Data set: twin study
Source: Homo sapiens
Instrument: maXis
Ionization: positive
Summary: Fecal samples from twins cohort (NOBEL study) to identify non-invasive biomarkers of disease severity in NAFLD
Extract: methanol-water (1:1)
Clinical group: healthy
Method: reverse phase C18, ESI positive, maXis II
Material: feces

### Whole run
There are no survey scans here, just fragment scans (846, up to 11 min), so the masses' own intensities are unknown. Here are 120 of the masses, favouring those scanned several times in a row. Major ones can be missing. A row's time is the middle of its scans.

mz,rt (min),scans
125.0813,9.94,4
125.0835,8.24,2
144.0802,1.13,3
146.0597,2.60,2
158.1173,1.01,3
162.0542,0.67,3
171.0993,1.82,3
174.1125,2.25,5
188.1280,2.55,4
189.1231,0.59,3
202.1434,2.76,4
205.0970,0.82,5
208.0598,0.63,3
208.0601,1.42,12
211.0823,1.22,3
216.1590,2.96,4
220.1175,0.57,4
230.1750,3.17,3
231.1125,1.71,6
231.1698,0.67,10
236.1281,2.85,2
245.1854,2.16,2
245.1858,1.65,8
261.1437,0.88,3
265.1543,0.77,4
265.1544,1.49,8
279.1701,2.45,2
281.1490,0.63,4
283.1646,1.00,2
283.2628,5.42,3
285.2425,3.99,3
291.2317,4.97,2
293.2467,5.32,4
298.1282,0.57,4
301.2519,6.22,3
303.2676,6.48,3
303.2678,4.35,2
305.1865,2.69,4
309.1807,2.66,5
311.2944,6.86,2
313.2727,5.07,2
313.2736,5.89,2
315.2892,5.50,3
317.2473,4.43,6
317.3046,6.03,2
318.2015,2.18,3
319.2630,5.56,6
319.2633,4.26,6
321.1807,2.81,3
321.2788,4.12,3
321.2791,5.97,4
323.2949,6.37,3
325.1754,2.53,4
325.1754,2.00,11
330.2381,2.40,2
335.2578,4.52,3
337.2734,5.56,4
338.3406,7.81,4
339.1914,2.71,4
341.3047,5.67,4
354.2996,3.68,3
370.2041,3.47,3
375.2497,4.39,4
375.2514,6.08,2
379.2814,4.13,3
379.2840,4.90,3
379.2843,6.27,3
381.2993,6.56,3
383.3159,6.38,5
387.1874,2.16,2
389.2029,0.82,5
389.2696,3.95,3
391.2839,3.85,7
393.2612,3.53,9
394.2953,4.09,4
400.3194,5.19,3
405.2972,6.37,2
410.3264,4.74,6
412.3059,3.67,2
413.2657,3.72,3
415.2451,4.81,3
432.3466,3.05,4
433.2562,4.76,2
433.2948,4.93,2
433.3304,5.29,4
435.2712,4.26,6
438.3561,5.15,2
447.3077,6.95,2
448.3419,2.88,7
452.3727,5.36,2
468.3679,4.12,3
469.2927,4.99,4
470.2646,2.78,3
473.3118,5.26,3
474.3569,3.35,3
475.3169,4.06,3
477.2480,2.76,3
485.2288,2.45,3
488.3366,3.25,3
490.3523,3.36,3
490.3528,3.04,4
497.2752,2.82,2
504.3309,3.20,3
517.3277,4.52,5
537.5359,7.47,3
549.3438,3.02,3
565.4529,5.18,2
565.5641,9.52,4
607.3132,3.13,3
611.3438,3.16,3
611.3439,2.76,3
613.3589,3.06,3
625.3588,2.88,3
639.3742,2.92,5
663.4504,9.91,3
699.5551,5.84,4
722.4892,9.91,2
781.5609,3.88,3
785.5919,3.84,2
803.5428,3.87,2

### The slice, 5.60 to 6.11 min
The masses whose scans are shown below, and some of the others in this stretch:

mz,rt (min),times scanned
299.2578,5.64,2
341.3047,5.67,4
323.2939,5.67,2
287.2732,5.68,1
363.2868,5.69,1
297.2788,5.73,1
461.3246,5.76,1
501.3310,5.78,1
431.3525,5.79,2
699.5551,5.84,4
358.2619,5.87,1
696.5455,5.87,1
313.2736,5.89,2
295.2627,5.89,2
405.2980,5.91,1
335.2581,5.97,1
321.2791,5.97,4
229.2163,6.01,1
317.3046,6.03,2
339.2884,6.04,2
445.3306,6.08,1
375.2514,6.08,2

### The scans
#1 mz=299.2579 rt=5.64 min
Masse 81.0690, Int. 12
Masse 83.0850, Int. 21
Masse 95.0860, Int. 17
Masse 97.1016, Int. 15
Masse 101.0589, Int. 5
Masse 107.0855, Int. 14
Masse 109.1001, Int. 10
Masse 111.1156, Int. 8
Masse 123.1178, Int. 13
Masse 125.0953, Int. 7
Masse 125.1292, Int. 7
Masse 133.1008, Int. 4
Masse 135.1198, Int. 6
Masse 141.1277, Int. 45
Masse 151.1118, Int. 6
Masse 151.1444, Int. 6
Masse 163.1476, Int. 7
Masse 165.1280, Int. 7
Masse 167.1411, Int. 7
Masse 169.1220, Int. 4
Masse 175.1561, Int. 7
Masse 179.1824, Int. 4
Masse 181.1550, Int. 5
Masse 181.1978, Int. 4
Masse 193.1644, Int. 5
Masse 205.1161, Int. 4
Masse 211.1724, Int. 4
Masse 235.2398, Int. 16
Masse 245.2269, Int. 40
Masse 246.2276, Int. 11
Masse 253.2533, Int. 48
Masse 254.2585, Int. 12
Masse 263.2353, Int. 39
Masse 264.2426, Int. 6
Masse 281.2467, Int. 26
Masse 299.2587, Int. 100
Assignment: Composition C18H35O3+; not identified further. Confidence 1.00.
Fragment ions:
- 81.0690 C6H9+
- 83.0850 C6H11+
- 95.0860 C7H11+
- 97.1016 C7H13+
- 101.0589 C5H9O2+
- 107.0855 C8H11+
- 109.1001 C8H13+
- 111.1156 C8H15+
- 125.0953 C8H13O+
- 133.1008 C10H13+
- 141.1277 C9H17O+
- 151.1118 C10H15O+
- 163.1476 C12H19+
- 169.1220 C10H17O2+
- 235.2398 C17H31+
- 245.2269 C18H29+
- 253.2533 C17H33O+
- 263.2353 C18H31O+
- 281.2467 C18H33O2+
- 299.2587 precursor

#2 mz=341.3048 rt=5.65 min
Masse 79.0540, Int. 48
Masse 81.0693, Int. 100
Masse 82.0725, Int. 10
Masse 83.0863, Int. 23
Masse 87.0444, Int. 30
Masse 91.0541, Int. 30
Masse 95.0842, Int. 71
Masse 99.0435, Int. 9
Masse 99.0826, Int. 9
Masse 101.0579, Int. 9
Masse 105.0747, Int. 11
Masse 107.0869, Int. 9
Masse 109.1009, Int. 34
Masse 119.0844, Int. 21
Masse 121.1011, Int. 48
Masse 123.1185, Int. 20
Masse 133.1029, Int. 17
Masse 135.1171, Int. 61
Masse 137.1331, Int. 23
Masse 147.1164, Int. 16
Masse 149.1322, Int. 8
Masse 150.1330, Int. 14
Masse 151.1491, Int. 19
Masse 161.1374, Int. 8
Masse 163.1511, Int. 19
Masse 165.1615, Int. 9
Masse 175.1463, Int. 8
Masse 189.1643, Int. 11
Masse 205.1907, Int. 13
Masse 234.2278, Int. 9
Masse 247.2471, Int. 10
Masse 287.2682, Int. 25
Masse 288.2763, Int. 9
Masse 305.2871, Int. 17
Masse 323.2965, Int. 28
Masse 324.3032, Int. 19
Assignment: Composition C21H41O3+; not identified further. Confidence 1.00.
Fragment ions:
- 79.0540 C6H7+
- 81.0693 C6H9+
- 83.0863 C6H11+
- 87.0444 C4H7O2+
- 91.0541 C7H7+
- 95.0842 C7H11+
- 99.0435 C5H7O2+
- 109.1009 C8H13+
- 119.0844 C9H11+
- 121.1011 C9H13+
- 135.1171 C10H15+
- 137.1331 C10H17+
- 147.1164 C11H15+
- 149.1322 C11H17+

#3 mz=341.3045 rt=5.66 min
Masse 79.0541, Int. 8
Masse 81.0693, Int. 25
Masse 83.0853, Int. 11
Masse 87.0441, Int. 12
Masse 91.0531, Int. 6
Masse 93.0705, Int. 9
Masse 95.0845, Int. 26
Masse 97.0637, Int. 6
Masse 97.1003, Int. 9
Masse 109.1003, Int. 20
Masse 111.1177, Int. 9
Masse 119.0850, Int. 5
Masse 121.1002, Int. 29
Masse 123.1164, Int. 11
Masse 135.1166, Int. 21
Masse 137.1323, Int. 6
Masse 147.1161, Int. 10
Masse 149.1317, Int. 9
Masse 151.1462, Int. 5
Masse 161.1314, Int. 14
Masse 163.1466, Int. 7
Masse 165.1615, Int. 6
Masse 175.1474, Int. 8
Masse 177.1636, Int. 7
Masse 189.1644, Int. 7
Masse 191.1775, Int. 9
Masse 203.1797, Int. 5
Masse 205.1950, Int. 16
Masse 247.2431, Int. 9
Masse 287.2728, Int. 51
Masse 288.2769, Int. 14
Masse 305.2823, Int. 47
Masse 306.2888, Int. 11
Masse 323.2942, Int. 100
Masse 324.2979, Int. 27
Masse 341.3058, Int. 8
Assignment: C21H41O3+; most likely C21H40O3 as [M+H]+. No structure assigned. Confidence 0.97.
Fragment ions:
- 79.0541 C6H7+
- 81.0693 C6H9+
- 83.0853 C6H11+
- 87.0441 C4H7O2+
- 91.0531 C7H7+
- 93.0705 C7H9+
- 95.0845 C7H11+
- 97.0637 C6H9O+
- 97.1003 C7H13+
- 109.1003 C8H13+
- 119.0850 C9H11+
- 121.1002 C9H13+
- 123.1164 C9H15+
- 135.1166 C10H15+
- 137.1323 C10H17+
- 147.1161 C11H15+
- 149.1317 C11H17+
- 161.1314 C12H17+
- 163.1466 C12H19+
- 175.1474 C13H19+
- 177.1636 C13H21+
- 287.2728 C21H35+
- 305.2823 C21H37O+
- 323.2942 C21H39O2+
- 341.3058 precursor
Ranked candidates for C21H40O3 [M+H]+:
- henicosa-12,15-diene-1,2,4-triol, CCCCCC=CCC=CCCCCCCCC(O)CC(O)CO: 0.27
- henicosa-12,15-diene-1,2,3-triol, CCCCCC=CCC=CCCCCCCCCC(O)C(O)CO: 0.05
- other: 0.68

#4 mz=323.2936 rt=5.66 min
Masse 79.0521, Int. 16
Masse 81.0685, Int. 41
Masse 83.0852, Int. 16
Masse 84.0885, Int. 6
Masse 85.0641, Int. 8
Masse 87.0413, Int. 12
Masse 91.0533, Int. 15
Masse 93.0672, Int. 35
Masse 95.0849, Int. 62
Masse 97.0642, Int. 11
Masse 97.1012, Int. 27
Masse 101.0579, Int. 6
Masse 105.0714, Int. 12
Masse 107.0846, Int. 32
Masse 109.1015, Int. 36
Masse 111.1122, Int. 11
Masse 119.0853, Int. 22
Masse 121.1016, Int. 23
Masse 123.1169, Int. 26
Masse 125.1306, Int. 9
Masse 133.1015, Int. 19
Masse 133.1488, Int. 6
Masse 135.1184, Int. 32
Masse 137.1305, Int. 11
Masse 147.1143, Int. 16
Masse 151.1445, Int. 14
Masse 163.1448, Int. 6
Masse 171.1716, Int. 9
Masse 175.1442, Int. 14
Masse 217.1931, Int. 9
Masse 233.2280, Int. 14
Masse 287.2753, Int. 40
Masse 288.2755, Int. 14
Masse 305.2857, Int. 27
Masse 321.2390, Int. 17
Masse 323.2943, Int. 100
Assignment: Comes out with scan 3, and together they fit one molecule, C21H40O3, as [M+H]+ there and [M+H-H2O]+ here. That would make the ion C21H39O2+.
Fragment ions:
- 81.0685 C6H9+
- 83.0852 C6H11+
- 85.0641 C5H9O+
- 91.0533 C7H7+
- 95.0849 C7H11+
- 97.0642 C6H9O+
- 97.1012 C7H13+
- 107.0846 C8H11+
- 109.1015 C8H13+
- 119.0853 C9H11+
- 121.1016 C9H13+
- 123.1169 C9H15+
- 133.1015 C10H13+
- 323.2943 precursor

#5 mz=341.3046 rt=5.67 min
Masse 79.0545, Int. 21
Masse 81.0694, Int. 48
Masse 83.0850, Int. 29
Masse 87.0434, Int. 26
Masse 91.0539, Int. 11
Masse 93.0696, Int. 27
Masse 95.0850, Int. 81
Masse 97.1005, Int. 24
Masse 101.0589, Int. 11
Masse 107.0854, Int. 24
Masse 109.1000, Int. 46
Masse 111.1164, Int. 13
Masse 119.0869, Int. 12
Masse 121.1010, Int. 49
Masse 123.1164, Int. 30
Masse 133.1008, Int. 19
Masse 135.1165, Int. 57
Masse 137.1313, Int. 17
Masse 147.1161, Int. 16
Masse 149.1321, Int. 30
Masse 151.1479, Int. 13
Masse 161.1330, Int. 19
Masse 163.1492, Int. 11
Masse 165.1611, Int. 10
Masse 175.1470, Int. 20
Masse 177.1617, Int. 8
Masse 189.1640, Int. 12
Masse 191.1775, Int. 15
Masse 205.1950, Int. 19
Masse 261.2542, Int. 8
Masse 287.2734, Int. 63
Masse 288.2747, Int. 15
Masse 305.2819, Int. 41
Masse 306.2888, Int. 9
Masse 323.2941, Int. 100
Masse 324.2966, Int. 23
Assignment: C21H41O3+; most likely C21H40O3 as [M+H]+. No structure assigned. Confidence 0.98.
Fragment ions:
- 79.0545 C6H7+
- 81.0694 C6H9+
- 83.0850 C6H11+
- 87.0434 C4H7O2+
- 91.0539 C7H7+
- 93.0696 C7H9+
- 95.0850 C7H11+
- 97.1005 C7H13+
- 101.0589 C5H9O2+
- 107.0854 C8H11+
- 109.1000 C8H13+
- 111.1164 C8H15+
- 121.1010 C9H13+
- 123.1164 C9H15+
- 133.1008 C10H13+
- 135.1165 C10H15+
- 137.1313 C10H17+
- 147.1161 C11H15+
- 149.1321 C11H17+
- 151.1479 C11H19+
- 161.1330 C12H17+
- 175.1470 C13H19+
- 287.2734 C21H35+
- 305.2819 C21H37O+
- 323.2941 C21H39O2+
Ranked candidates for C21H40O3 [M+H]+:
- henicosa-12,15-diene-1,2,4-triol, CCCCCC=CCC=CCCCCCCCC(O)CC(O)CO: 0.27
- henicosa-12,15-diene-1,2,3-triol, CCCCCC=CCC=CCCCCCCCCC(O)C(O)CO: 0.05
- other: 0.68

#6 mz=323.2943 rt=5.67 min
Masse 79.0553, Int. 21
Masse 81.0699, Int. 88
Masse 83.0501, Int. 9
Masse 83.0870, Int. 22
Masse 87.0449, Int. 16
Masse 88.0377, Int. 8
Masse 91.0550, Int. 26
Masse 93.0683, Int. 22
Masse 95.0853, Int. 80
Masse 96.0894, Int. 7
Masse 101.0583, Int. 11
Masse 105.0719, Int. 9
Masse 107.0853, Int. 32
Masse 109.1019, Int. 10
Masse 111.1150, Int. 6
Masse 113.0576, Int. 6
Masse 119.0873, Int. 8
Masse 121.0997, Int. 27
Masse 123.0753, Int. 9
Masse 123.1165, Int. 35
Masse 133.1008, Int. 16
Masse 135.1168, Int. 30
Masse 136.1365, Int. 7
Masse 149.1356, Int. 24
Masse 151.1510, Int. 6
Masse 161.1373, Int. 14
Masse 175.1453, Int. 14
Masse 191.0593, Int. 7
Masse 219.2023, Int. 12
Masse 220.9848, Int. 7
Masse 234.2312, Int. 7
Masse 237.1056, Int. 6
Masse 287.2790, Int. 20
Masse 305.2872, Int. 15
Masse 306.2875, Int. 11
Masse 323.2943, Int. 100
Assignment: Elutes with scan 3, and the two masses fit one molecule, C21H40O3, as [M+H]+ there and [M+H-H2O]+ here. So this ion is probably C21H39O2+.
Fragment ions:
- 81.0699 C6H9+
- 87.0449 C4H7O2+
- 91.0550 C7H7+
- 95.0853 C7H11+
- 101.0583 C5H9O2+
- 107.0853 C8H11+
- 109.1019 C8H13+
- 121.0997 C9H13+
- 123.1165 C9H15+
- 133.1008 C10H13+
- 135.1168 C10H15+
- 323.2943 precursor

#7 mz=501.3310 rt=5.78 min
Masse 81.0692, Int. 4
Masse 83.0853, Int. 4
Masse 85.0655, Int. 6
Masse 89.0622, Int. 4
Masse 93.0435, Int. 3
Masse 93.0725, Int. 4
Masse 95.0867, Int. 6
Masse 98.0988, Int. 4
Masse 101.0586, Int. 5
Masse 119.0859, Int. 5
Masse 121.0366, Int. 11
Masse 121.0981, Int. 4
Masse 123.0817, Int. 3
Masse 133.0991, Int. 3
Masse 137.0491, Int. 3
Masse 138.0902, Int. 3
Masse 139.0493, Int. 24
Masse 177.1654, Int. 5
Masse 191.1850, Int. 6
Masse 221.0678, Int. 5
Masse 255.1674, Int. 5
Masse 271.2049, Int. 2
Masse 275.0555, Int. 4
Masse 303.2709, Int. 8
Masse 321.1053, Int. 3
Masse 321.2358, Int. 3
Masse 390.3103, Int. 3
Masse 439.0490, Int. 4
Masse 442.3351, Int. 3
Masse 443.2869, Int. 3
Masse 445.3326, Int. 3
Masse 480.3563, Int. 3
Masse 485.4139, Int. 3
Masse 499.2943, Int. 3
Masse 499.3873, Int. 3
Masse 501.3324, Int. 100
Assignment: By mass alone: 139.0493 C6H7N2O2+, 119.0859 C9H11+, 85.0655 C5H9O+, 83.0853 C6H11+, 81.0692 C6H9+.

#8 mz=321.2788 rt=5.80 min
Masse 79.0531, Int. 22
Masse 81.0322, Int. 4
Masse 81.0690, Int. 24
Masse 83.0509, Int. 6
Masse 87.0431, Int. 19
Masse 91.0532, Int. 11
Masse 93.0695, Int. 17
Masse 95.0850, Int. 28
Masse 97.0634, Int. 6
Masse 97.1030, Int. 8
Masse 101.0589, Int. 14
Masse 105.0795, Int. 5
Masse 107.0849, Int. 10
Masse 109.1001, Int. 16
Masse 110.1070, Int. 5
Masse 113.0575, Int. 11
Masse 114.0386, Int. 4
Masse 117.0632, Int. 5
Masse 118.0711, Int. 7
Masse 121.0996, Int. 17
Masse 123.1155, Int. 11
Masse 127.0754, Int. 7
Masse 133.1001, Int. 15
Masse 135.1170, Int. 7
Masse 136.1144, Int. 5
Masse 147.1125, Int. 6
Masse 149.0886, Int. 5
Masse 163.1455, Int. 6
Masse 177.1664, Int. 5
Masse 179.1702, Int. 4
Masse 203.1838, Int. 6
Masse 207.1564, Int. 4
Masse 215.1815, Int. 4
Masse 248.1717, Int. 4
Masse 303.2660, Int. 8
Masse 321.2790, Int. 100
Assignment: C21H37O2+; most likely C21H36O2 as [M+H]+. No structure assigned. Confidence 0.82.
Fragment ions:
- 79.0531 C6H7+
- 81.0322 C5H5O+
- 81.0690 C6H9+
- 87.0431 C4H7O2+
- 91.0532 C7H7+
- 93.0695 C7H9+
- 95.0850 C7H11+
- 97.0634 C6H9O+
- 101.0589 C5H9O2+
- 107.0849 C8H11+
- 109.1001 C8H13+
- 123.1155 C9H15+
- 127.0754 C7H11O2+
- 133.1001 C10H13+
- 135.1170 C10H15+
- 303.2660 C21H35O+
- 321.2790 precursor

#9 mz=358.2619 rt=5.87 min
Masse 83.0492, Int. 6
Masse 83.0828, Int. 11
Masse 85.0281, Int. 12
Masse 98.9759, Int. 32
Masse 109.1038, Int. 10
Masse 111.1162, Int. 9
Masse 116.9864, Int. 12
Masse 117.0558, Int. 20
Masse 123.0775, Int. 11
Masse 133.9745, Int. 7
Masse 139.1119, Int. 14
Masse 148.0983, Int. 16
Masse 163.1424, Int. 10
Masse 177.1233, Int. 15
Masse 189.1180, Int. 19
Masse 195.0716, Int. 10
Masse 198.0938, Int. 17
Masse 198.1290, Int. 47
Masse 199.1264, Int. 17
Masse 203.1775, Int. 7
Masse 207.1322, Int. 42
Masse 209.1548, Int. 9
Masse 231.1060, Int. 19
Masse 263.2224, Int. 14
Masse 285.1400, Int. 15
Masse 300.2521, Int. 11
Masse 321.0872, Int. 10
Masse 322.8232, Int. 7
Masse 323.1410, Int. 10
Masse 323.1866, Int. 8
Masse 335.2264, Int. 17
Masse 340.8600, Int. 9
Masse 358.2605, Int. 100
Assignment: By mass alone: 139.1119 C9H15O+, 111.1162 C8H15+, 85.0281 C4H5O2+.

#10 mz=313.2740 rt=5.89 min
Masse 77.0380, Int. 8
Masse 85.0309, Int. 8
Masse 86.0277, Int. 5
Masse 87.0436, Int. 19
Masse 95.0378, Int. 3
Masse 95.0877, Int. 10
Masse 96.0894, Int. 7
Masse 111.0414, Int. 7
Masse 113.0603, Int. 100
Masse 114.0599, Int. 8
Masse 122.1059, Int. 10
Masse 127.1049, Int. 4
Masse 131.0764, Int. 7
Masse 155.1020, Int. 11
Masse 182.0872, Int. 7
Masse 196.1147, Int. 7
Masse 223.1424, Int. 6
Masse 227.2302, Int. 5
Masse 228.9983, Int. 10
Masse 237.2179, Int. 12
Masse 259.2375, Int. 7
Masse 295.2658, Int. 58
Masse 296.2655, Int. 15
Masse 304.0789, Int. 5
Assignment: Ion formula probably C19H37O3+. Confidence 0.80.
Fragment ions:
- 77.0380 C6H5+
- 87.0436 C4H7O2+
- 113.0603 C6H9O2+

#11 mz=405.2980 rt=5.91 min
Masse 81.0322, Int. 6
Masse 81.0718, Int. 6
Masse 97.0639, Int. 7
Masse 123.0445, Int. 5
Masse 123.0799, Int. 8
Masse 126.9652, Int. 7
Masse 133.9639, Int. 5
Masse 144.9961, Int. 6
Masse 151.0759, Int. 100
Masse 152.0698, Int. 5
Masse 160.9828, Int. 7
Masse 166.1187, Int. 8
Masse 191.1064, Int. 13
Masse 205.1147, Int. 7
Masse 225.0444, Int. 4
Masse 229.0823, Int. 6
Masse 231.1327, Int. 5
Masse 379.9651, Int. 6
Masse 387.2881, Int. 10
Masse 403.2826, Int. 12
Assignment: Ion formula probably C25H41O4+. Confidence 0.62.
Fragment ions:
- 81.0322 C5H5O+
- 97.0639 C6H9O+
- 123.0445 C7H7O2+
- 123.0799 C8H11O+
- 151.0759 C9H11O2+
- 191.1064 C12H15O2+
- 387.2881 C25H39O3+
Ranked candidates for C25H40O4 [M+H]+:
- 11'-Carboxy-gamma-chromanol, Cc1c(O)cc2c(c1C)OC(C)(CCCC(C)CCCC(C)CCC(=O)O)CC2: 0.30
- other: 0.70

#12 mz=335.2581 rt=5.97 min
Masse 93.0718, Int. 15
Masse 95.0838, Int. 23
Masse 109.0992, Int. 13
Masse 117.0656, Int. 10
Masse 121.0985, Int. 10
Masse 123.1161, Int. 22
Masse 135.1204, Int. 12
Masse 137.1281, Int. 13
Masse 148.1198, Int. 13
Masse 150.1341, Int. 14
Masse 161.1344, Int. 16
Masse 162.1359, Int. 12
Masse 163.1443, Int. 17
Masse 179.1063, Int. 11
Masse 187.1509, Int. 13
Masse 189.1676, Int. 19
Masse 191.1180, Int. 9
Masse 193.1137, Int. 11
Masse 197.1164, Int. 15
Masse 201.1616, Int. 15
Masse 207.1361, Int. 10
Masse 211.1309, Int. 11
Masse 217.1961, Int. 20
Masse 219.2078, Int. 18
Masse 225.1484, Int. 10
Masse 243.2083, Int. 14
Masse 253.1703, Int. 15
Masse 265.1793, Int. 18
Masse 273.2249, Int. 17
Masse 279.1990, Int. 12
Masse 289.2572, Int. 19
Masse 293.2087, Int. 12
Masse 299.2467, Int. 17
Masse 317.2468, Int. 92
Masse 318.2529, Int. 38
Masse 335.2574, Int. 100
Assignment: Composition C21H35O3+; not identified further.

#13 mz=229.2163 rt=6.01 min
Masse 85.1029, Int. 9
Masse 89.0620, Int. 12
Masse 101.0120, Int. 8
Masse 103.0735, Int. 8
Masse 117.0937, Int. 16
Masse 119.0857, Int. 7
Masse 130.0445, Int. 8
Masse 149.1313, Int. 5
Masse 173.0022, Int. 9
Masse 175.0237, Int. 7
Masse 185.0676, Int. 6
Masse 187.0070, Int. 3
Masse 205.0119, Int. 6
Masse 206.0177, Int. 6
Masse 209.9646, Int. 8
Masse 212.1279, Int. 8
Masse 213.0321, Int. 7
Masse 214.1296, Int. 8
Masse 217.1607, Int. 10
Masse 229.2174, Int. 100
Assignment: Unassigned.

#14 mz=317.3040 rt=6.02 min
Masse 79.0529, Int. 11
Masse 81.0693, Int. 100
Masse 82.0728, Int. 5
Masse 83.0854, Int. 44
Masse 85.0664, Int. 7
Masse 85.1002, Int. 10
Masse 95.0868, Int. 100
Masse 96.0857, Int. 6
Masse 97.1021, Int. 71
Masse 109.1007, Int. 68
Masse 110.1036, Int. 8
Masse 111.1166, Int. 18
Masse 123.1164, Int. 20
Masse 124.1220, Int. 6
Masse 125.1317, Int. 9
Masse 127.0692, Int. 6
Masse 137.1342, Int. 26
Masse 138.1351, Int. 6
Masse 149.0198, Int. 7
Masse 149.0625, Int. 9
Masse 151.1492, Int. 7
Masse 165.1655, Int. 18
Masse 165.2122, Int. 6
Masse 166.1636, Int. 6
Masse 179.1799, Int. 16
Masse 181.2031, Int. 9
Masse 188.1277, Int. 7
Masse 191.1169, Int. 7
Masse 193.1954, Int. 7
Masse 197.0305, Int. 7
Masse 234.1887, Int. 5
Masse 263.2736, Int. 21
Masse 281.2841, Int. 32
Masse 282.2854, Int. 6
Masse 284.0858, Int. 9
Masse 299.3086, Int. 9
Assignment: C19H41O3+; most likely C19H40O3 as [M+H]+. No structure assigned. Confidence 0.96. Class: Fatty Acyls.
Fragment ions:
- 79.0529 C6H7+
- 81.0693 C6H9+
- 83.0854 C6H11+
- 85.1002 C6H13+
- 109.1007 C8H13+
- 111.1166 C8H15+
- 123.1164 C9H15+
- 125.1317 C9H17+
- 263.2736 C19H35+
- 281.2841 C19H37O+

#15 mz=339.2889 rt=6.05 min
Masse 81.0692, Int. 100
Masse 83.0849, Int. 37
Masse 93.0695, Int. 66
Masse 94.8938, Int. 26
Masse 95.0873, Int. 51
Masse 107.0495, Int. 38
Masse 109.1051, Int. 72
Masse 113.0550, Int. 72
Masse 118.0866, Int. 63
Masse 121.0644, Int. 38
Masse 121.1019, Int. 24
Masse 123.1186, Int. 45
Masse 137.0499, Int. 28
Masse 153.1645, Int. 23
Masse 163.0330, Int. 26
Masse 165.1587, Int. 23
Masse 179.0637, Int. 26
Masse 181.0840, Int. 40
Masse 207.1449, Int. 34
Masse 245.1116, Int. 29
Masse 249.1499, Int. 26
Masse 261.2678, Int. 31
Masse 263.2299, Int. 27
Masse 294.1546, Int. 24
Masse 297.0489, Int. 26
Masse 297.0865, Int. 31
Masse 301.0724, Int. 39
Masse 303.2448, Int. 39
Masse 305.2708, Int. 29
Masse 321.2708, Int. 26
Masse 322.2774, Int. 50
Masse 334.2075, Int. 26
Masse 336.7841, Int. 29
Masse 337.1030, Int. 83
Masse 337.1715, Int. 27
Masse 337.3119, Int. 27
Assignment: Comes out with scan 14, and together they fit one molecule, C19H40O3, as [M+H]+ there and [M+Na]+ here. Without that clue: By mass alone: 121.1019 C9H13+, 118.0866 C5H12NO2+, 107.0495 C7H7O+, 93.0695 C7H9+, 83.0849 C6H11+, 81.0692 C6H9+.

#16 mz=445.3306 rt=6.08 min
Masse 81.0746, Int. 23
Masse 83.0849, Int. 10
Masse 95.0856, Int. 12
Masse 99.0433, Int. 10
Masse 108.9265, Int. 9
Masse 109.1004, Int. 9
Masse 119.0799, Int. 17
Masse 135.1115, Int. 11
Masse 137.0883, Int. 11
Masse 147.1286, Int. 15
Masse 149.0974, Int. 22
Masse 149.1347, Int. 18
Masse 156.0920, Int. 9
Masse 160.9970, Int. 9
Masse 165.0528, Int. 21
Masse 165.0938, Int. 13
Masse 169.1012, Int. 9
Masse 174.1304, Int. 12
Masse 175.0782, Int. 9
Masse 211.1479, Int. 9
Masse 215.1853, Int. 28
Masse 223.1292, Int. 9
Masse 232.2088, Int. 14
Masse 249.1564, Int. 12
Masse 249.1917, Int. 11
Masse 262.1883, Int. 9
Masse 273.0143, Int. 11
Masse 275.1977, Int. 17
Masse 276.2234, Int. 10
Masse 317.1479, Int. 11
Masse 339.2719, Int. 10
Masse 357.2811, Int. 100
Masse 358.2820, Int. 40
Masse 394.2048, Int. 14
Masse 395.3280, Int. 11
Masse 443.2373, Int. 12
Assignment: By mass alone: 169.1012 C13H13+, 135.1115 C5H15N2O2+, 109.1004 C8H13+, 95.0856 C7H11+, 83.0849 C6H11+.

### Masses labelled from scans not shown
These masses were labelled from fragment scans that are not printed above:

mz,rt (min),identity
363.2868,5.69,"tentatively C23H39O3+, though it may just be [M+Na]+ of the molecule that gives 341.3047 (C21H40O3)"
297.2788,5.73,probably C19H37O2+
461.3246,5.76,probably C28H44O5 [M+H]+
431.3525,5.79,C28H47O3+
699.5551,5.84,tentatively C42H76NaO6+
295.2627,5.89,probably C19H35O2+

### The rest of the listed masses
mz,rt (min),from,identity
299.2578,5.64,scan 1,C18H35O3+
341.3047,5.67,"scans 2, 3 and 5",probably C21H40O3 [M+H]+
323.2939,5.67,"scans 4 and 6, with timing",probably [M+H-H2O]+ of the molecule that gives 341.3047 (C21H40O3)
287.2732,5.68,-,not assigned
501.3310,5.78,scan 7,not assigned
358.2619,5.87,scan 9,not assigned
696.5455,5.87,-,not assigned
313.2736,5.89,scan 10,tentatively C19H37O3+
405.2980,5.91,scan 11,tentatively C25H41O4+
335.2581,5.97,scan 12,probably C21H35O3+
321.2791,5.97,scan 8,probably C21H36O2 [M+H]+
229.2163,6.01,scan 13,not assigned
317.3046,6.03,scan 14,probably C19H40O3 [M+H]+
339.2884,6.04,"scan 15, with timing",probably [M+Na]+ of the molecule that gives 317.3046 (C19H40O3)
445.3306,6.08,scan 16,not assigned
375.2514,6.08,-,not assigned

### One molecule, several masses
- At 5.67 min, 2 masses probably come from one molecule, C21H40O3: 341.3047 [M+H]+ and 323.2939 [M+H-H2O]+.
- At 6.03 min, 2 masses probably come from one molecule, C19H40O3: 317.3046 [M+H]+ and 339.2884 [M+Na]+.